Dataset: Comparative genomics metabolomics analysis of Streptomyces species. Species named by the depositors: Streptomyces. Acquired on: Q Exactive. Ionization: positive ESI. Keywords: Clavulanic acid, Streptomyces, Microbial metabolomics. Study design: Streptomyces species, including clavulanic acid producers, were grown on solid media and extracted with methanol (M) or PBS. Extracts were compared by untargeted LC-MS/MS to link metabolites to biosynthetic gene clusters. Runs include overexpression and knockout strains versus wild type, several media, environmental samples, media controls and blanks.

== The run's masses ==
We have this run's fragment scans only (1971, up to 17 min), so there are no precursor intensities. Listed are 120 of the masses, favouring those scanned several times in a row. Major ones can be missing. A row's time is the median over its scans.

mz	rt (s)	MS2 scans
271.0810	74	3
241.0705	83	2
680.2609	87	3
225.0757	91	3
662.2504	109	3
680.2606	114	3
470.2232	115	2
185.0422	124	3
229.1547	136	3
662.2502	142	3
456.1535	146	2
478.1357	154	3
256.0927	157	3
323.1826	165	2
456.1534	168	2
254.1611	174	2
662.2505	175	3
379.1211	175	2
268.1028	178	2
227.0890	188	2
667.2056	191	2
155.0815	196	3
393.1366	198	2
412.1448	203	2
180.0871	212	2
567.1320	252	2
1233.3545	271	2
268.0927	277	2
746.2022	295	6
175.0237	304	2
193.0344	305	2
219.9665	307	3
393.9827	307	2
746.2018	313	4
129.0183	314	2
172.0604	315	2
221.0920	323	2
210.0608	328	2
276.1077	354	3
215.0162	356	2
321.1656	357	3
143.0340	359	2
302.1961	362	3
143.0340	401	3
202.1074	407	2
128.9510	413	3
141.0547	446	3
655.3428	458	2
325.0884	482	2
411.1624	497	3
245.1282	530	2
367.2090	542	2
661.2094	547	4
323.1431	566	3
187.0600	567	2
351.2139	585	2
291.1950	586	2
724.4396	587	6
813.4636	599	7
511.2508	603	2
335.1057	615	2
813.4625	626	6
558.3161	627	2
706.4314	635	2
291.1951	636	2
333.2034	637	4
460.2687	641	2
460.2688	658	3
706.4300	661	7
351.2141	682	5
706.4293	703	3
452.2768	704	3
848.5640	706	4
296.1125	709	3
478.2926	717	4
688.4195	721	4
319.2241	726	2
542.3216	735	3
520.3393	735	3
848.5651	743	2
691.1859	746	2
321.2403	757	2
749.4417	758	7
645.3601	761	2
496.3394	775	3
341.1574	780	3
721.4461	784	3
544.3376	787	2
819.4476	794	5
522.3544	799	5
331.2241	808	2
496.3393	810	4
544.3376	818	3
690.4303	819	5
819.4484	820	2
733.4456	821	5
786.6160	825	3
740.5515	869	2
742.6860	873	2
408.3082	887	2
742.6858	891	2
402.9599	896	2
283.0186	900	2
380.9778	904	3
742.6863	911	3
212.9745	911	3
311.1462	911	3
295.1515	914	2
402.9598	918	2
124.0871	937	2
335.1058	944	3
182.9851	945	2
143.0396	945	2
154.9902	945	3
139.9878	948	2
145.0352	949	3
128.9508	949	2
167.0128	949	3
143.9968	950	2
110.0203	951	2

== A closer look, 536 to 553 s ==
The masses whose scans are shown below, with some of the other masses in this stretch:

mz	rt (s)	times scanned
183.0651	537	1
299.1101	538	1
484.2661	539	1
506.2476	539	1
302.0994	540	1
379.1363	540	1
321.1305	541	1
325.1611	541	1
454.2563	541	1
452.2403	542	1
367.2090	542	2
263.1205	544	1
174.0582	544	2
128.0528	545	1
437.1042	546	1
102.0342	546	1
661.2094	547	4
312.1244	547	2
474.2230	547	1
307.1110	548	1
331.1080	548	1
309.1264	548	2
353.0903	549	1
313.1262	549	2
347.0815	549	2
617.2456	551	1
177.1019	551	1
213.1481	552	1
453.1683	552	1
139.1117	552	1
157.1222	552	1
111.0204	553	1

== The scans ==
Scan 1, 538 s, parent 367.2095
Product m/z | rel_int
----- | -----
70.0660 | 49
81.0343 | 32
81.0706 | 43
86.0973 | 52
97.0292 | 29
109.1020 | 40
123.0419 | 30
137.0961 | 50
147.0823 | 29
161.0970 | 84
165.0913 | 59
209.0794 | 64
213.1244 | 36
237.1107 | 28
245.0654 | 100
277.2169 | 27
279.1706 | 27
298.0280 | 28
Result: By mass alone: 137.0961 C9H13O+, 109.1020 C8H13+, 81.0706 C6H9+.

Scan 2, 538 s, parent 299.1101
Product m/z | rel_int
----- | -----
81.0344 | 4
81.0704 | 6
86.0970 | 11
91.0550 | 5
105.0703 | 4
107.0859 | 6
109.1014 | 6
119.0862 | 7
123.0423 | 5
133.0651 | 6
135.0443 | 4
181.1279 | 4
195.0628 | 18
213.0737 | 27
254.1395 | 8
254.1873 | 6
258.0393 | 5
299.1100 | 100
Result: By mass alone: 119.0862 C9H11+, 109.1014 C8H13+, 107.0859 C8H11+, 105.0703 C8H9+, 91.0550 C7H7+, 86.0970 C5H12N+, 81.0704 C6H9+. Possible markers: 91.0550 (benzyl or tropylium), 86.0970 (leucine or isoleucine immonium).

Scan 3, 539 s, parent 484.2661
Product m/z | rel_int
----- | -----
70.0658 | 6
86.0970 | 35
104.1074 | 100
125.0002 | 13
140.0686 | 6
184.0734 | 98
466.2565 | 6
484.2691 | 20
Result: Likely formula C21H42NO9P ([M+H]+, ion C21H43NO9P+). Likely class: Glycerophospholipids.
Peak formulas, by exact mass: m/z 70.0658 C4H8N+ | m/z 86.0970 C5H12N+ | m/z 104.1074 C5H14NO+ | m/z 125.0002 C2H6O4P+ | m/z 184.0734 C5H15NO4P+ | m/z 466.2565 C21H41NO8P+ (loss of H2O) | m/z 484.2691 C21H43NO9P+ (precursor)

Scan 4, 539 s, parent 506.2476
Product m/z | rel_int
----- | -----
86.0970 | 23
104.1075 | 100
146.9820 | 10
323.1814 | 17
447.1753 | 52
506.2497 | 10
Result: Appears at about the same time as scan 3, and together they fit one molecule, C21H42NO9P, as [M+H]+ there and [M+Na]+ here. The ion is then C21H42NNaO9P+.
Peak formulas, by exact mass: m/z 86.0970 C5H12N+ | m/z 104.1075 C5H14NO+ | m/z 146.9820 C2H5NaO4P+ | m/z 506.2497 C21H42NNaO9P+ (precursor)

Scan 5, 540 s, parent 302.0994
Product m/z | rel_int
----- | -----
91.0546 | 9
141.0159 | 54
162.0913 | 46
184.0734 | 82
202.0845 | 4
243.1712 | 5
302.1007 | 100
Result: By mass alone: 162.0913 C10H12NO+, 91.0546 C7H7+.

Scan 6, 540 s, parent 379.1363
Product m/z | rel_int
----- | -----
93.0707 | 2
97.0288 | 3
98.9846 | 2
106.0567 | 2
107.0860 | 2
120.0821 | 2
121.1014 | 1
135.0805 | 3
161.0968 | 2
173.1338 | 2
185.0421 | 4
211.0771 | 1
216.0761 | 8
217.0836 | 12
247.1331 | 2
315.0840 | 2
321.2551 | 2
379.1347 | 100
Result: Neutral losses: C6H10O5 to 217.0836. By mass alone: 135.0805 C9H11O+, 121.1014 C9H13+, 107.0860 C8H11+, 97.0288 C5H5O2+.

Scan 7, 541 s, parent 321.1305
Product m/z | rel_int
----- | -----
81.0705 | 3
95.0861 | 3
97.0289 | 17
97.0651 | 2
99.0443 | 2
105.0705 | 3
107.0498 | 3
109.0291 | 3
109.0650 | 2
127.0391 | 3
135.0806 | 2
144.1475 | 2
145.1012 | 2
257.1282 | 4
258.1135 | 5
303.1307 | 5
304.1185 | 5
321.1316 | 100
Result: Tentative composition C15H22NaO6+.
Peak formulas, by exact mass: m/z 81.0705 C6H9+ | m/z 95.0861 C7H11+ | m/z 97.0289 C5H5O2+ | m/z 97.0651 C6H9O+ | m/z 99.0443 C5H7O2+ | m/z 105.0705 C8H9+ | m/z 107.0498 C7H7O+ | m/z 109.0291 C6H5O2+ | m/z 109.0650 C7H9O+ | m/z 127.0391 C6H7O3+ | m/z 135.0806 C9H11O+ | m/z 145.1012 C11H13+ | m/z 321.1316 C15H22NaO6+ (precursor)

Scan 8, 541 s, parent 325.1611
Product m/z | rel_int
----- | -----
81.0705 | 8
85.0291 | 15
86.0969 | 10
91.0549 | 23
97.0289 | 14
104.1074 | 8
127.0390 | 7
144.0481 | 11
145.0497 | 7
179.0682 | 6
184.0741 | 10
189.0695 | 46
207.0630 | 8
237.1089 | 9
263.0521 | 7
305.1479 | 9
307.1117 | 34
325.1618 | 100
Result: By mass alone: 145.0497 C6H9O4+, 127.0390 C6H7O3+, 104.1074 C5H14NO+, 97.0289 C5H5O2+, 91.0549 C7H7+, 86.0969 C5H12N+, 85.0291 C4H5O2+, 81.0705 C6H9+. Possible markers: 104.1074 (choline), 91.0549 (benzyl or tropylium).

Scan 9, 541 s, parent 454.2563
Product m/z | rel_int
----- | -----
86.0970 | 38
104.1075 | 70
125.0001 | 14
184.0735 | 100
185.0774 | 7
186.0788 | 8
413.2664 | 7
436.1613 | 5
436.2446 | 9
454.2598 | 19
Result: Likely formula C20H40NO8P ([M+H]+, ion C20H41NO8P+). Likely class: Glycerophospholipids.
Peak formulas, by exact mass: m/z 86.0970 C5H12N+ | m/z 104.1075 C5H14NO+ | m/z 125.0001 C2H6O4P+ | m/z 184.0735 C5H15NO4P+ | m/z 454.2598 C20H41NO8P+ (precursor)

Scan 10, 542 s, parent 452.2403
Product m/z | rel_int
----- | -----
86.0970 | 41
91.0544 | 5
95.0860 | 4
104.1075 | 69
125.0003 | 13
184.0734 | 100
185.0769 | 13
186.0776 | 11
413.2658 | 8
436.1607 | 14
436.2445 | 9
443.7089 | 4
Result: Likely formula C20H38NO8P ([M+H]+, ion C20H39NO8P+). Likely class: Glycerophospholipids.
Peak formulas, by exact mass: m/z 86.0970 C5H12N+ | m/z 91.0544 C7H7+ | m/z 95.0860 C7H11+ | m/z 104.1075 C5H14NO+ | m/z 125.0003 C2H6O4P+ | m/z 184.0734 C5H15NO4P+

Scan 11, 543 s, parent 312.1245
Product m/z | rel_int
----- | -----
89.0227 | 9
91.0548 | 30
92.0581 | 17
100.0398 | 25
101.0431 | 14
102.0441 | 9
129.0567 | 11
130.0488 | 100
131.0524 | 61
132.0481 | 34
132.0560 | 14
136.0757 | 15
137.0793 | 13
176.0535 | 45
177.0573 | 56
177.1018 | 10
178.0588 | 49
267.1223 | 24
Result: By mass alone: 136.0757 C8H10NO+, 100.0398 C4H6NO2+, 91.0548 C7H7+. Possible markers: 91.0548 (benzyl or tropylium).

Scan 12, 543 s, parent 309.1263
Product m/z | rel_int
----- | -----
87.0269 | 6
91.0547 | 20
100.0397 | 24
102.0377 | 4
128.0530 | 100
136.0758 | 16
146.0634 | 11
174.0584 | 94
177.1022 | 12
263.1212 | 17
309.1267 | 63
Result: [M+H]+ of C15H20N2O3S, probably benzylpenilloic acid, CC1(C)SC(CNC(=O)Cc2ccccc2)NC1C(=O)O. Likely class: Carboxylic acids and derivatives.
Peak formulas, by exact mass: m/z 87.0269 C4H7S+ | m/z 91.0547 C7H7+ benzyl/tropylium | m/z 100.0397 C4H6NO2+ | m/z 102.0377 C4H8NS+ | m/z 128.0530 C6H10NS+ | m/z 136.0758 C8H10NO+ | m/z 146.0634 C6H12NOS+ | m/z 174.0584 C7H12NO2S+ | m/z 177.1022 C10H13N2O+ | m/z 263.1212 C14H19N2OS+ (loss of CH2O2) | m/z 309.1267 C15H21N2O3S+ (precursor)
Structure candidates for C15H20N2O3S [M+H]+, most likely first: 0.79 benzylpenilloic acid, CC1(C)SC(CNC(=O)Cc2ccccc2)NC1C(=O)O | 0.21 something else

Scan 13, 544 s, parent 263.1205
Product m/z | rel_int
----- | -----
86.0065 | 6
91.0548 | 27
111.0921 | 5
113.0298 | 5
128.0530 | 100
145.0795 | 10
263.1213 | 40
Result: Tentative composition C14H19N2OS+.
Peak formulas, by exact mass: m/z 86.0065 C3H4NS+ | m/z 91.0548 C7H7+ | m/z 111.0921 C6H11N2+ | m/z 128.0530 C6H10NS+ | m/z 145.0795 C6H13N2S+ | m/z 263.1213 C14H19N2OS+ (precursor)

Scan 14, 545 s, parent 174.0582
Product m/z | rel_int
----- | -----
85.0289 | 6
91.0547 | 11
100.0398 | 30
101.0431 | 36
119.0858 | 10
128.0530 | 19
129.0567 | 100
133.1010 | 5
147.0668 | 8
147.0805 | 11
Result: Tentative composition C7H12NO2S+. Much of the strong signal is not assigned to this ion.

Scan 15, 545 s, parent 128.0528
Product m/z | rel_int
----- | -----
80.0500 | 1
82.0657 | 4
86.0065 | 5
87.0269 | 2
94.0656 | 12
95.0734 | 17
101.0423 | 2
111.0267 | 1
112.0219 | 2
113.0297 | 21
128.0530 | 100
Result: Composition C6H10NS+; not identified further.
Peak formulas, by exact mass: m/z 80.0500 C5H6N+ (loss of CH4S) | m/z 82.0657 C5H8N+ (loss of CH2S) | m/z 86.0065 C3H4NS+ (loss of C3H6) | m/z 87.0269 C4H7S+ (loss of C2H3N) | m/z 94.0656 C6H8N+ (loss of H2S) | m/z 101.0423 C5H9S+ (loss of HCN) | m/z 111.0267 C6H7S+ (loss of NH3) | m/z 112.0219 C5H6NS+ (loss of CH4) | m/z 128.0530 C6H10NS+ (precursor)

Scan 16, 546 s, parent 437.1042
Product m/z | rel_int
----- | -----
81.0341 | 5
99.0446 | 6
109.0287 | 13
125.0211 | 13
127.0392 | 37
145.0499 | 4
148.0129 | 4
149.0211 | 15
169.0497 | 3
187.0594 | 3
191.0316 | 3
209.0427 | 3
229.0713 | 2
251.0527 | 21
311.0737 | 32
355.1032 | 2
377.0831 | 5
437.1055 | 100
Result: By mass alone: 145.0499 C6H9O4+, 127.0392 C6H7O3+, 109.0287 C6H5O2+, 99.0446 C5H7O2+, 81.0341 C5H5O+. Candidate ion formulas, none certain: C18H22NaO11+, score 0.11.

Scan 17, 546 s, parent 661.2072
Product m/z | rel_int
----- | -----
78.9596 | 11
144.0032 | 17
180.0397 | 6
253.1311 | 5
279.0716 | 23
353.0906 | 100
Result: Unassigned.

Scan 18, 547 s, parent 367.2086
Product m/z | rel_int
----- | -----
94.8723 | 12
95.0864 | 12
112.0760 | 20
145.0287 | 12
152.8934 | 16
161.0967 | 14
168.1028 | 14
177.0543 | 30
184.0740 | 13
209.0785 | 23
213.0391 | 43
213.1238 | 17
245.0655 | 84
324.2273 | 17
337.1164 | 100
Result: By mass alone: 112.0760 C6H10NO+.

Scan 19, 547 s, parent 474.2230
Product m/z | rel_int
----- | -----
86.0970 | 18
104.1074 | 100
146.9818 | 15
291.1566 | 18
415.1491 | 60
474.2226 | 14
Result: Tentatively the lipid LPC 12:2;O (C20H38NO8P, [M+Na]+).
Peak formulas, by exact mass: m/z 86.0970 C5H12N+ | m/z 104.1074 C5H14NO+ | m/z 146.9818 C2H5NaO4P+ | m/z 291.1566 C15H24NaO4+ | m/z 474.2226 C20H38NNaO8P+ (precursor)

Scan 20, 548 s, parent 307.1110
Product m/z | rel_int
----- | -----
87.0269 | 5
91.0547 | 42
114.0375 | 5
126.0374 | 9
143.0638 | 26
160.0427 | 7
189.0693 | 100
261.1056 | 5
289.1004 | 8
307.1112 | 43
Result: Tentative composition C15H19N2O3S+.
Peak formulas, by exact mass: m/z 87.0269 C4H7S+ | m/z 91.0547 C7H7+ | m/z 114.0375 C5H8NS+ | m/z 126.0374 C6H8NS+ | m/z 143.0638 C6H11N2S+ | m/z 160.0427 C6H10NO2S+ | m/z 189.0693 C7H13N2O2S+ | m/z 261.1056 C14H17N2OS+ (loss of CH2O2) | m/z 289.1004 C15H17N2O2S+ (loss of H2O) | m/z 307.1112 C15H19N2O3S+ (precursor)
Structure candidates for C15H18N2O3S [M+H]+, most likely first: 0.13 CC1(C)SC(CNC(=O)Cc2ccccc2)=NC1C(=O)O (in silico) | 0.87 something else

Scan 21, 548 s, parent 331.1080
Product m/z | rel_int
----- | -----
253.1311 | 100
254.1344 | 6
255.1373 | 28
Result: [M+Na]+ of C15H20N2O3S; best candidate, uncertain: benzylpenilloic acid, CC1(C)SC(CNC(=O)Cc2ccccc2)NC1C(=O)O. This ion alone may not settle the call.
Peak formulas, by exact mass: m/z 253.1311 C14H18N2NaO+ (loss of CH2O2S)

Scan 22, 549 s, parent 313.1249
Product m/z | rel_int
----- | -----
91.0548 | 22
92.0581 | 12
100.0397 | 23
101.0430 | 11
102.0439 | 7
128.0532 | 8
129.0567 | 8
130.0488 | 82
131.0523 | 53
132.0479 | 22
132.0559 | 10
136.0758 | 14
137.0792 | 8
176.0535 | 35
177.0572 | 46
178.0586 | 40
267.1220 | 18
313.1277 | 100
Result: By mass alone: 100.0397 C4H6NO2+, 91.0548 C7H7+. Possible markers: 91.0548 (benzyl or tropylium).

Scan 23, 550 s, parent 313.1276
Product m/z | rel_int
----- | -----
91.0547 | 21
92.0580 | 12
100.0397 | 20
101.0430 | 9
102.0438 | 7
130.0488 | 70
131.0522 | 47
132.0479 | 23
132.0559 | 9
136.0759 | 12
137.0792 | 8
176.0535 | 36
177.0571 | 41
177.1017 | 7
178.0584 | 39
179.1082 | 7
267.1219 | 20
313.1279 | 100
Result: Neutral losses: CH2O2 to 267.1219. By mass alone: 136.0759 C8H10NO+, 100.0397 C4H6NO2+, 91.0547 C7H7+. Possible markers: 136.0759 (tyrosine immonium), 91.0547 (benzyl or tropylium).

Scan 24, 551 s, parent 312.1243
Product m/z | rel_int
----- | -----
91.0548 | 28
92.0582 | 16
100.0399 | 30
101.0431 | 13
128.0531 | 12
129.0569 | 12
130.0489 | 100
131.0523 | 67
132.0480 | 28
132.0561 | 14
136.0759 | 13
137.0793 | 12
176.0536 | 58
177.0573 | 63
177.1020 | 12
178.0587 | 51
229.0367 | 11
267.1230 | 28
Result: By mass alone: 136.0759 C8H10NO+, 100.0399 C4H6NO2+, 91.0548 C7H7+. Possible markers: 91.0548 (benzyl or tropylium).

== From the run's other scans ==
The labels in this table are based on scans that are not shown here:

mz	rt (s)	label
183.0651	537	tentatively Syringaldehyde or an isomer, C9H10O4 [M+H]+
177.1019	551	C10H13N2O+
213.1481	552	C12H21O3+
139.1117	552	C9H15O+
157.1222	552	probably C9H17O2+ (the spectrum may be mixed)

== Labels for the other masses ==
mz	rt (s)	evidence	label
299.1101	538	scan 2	no label
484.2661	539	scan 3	probably C21H42NO9P [M+H]+
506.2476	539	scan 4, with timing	probably [M+Na]+ of the molecule that gives 484.2661 (C21H42NO9P)
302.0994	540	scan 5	no label
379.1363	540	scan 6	no label
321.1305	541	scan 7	tentatively C15H22NaO6+
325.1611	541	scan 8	no label
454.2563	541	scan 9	probably C20H40NO8P [M+H]+
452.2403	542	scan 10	probably C20H38NO8P [M+H]+
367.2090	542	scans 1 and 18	no label
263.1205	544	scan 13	tentatively C14H19N2OS+
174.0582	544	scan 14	tentatively C7H12NO2S+ (the spectrum may be mixed)
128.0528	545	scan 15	C6H10NS+
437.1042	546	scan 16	no label
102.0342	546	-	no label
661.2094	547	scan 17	no label
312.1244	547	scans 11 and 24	no label
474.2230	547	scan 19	tentatively LPC 12:2;O, C20H38NO8P [M+Na]+
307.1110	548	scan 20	tentatively C15H19N2O3S+
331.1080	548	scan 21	tentatively benzylpenilloic acid, C15H20N2O3S [M+Na]+
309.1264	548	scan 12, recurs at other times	likely benzylpenilloic acid, C15H20N2O3S [M+H]+ (perhaps background, or a peak's tail)
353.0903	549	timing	probably [M+2Na-H]+ of the molecule that gives 331.1080 (tentatively benzylpenilloic acid)
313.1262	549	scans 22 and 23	no label
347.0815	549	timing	probably [M+K]+ of the molecule that gives 331.1080 (tentatively benzylpenilloic acid)
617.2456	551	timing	probably [2M+H]+ of the molecule that gives 331.1080 (tentatively benzylpenilloic acid)
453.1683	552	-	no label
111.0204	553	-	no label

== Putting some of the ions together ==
- At 539 s, 2 masses probably come from one molecule, C21H42NO9P: 484.2661 [M+H]+ and 506.2476 [M+Na]+.
- At 548 s, 4 masses probably come from one molecule, tentatively benzylpenilloic acid (C15H20N2O3S): 331.1080 [M+Na]+, 347.0815 [M+K]+, 353.0903 [M+2Na-H]+ and 617.2456 [2M+H]+.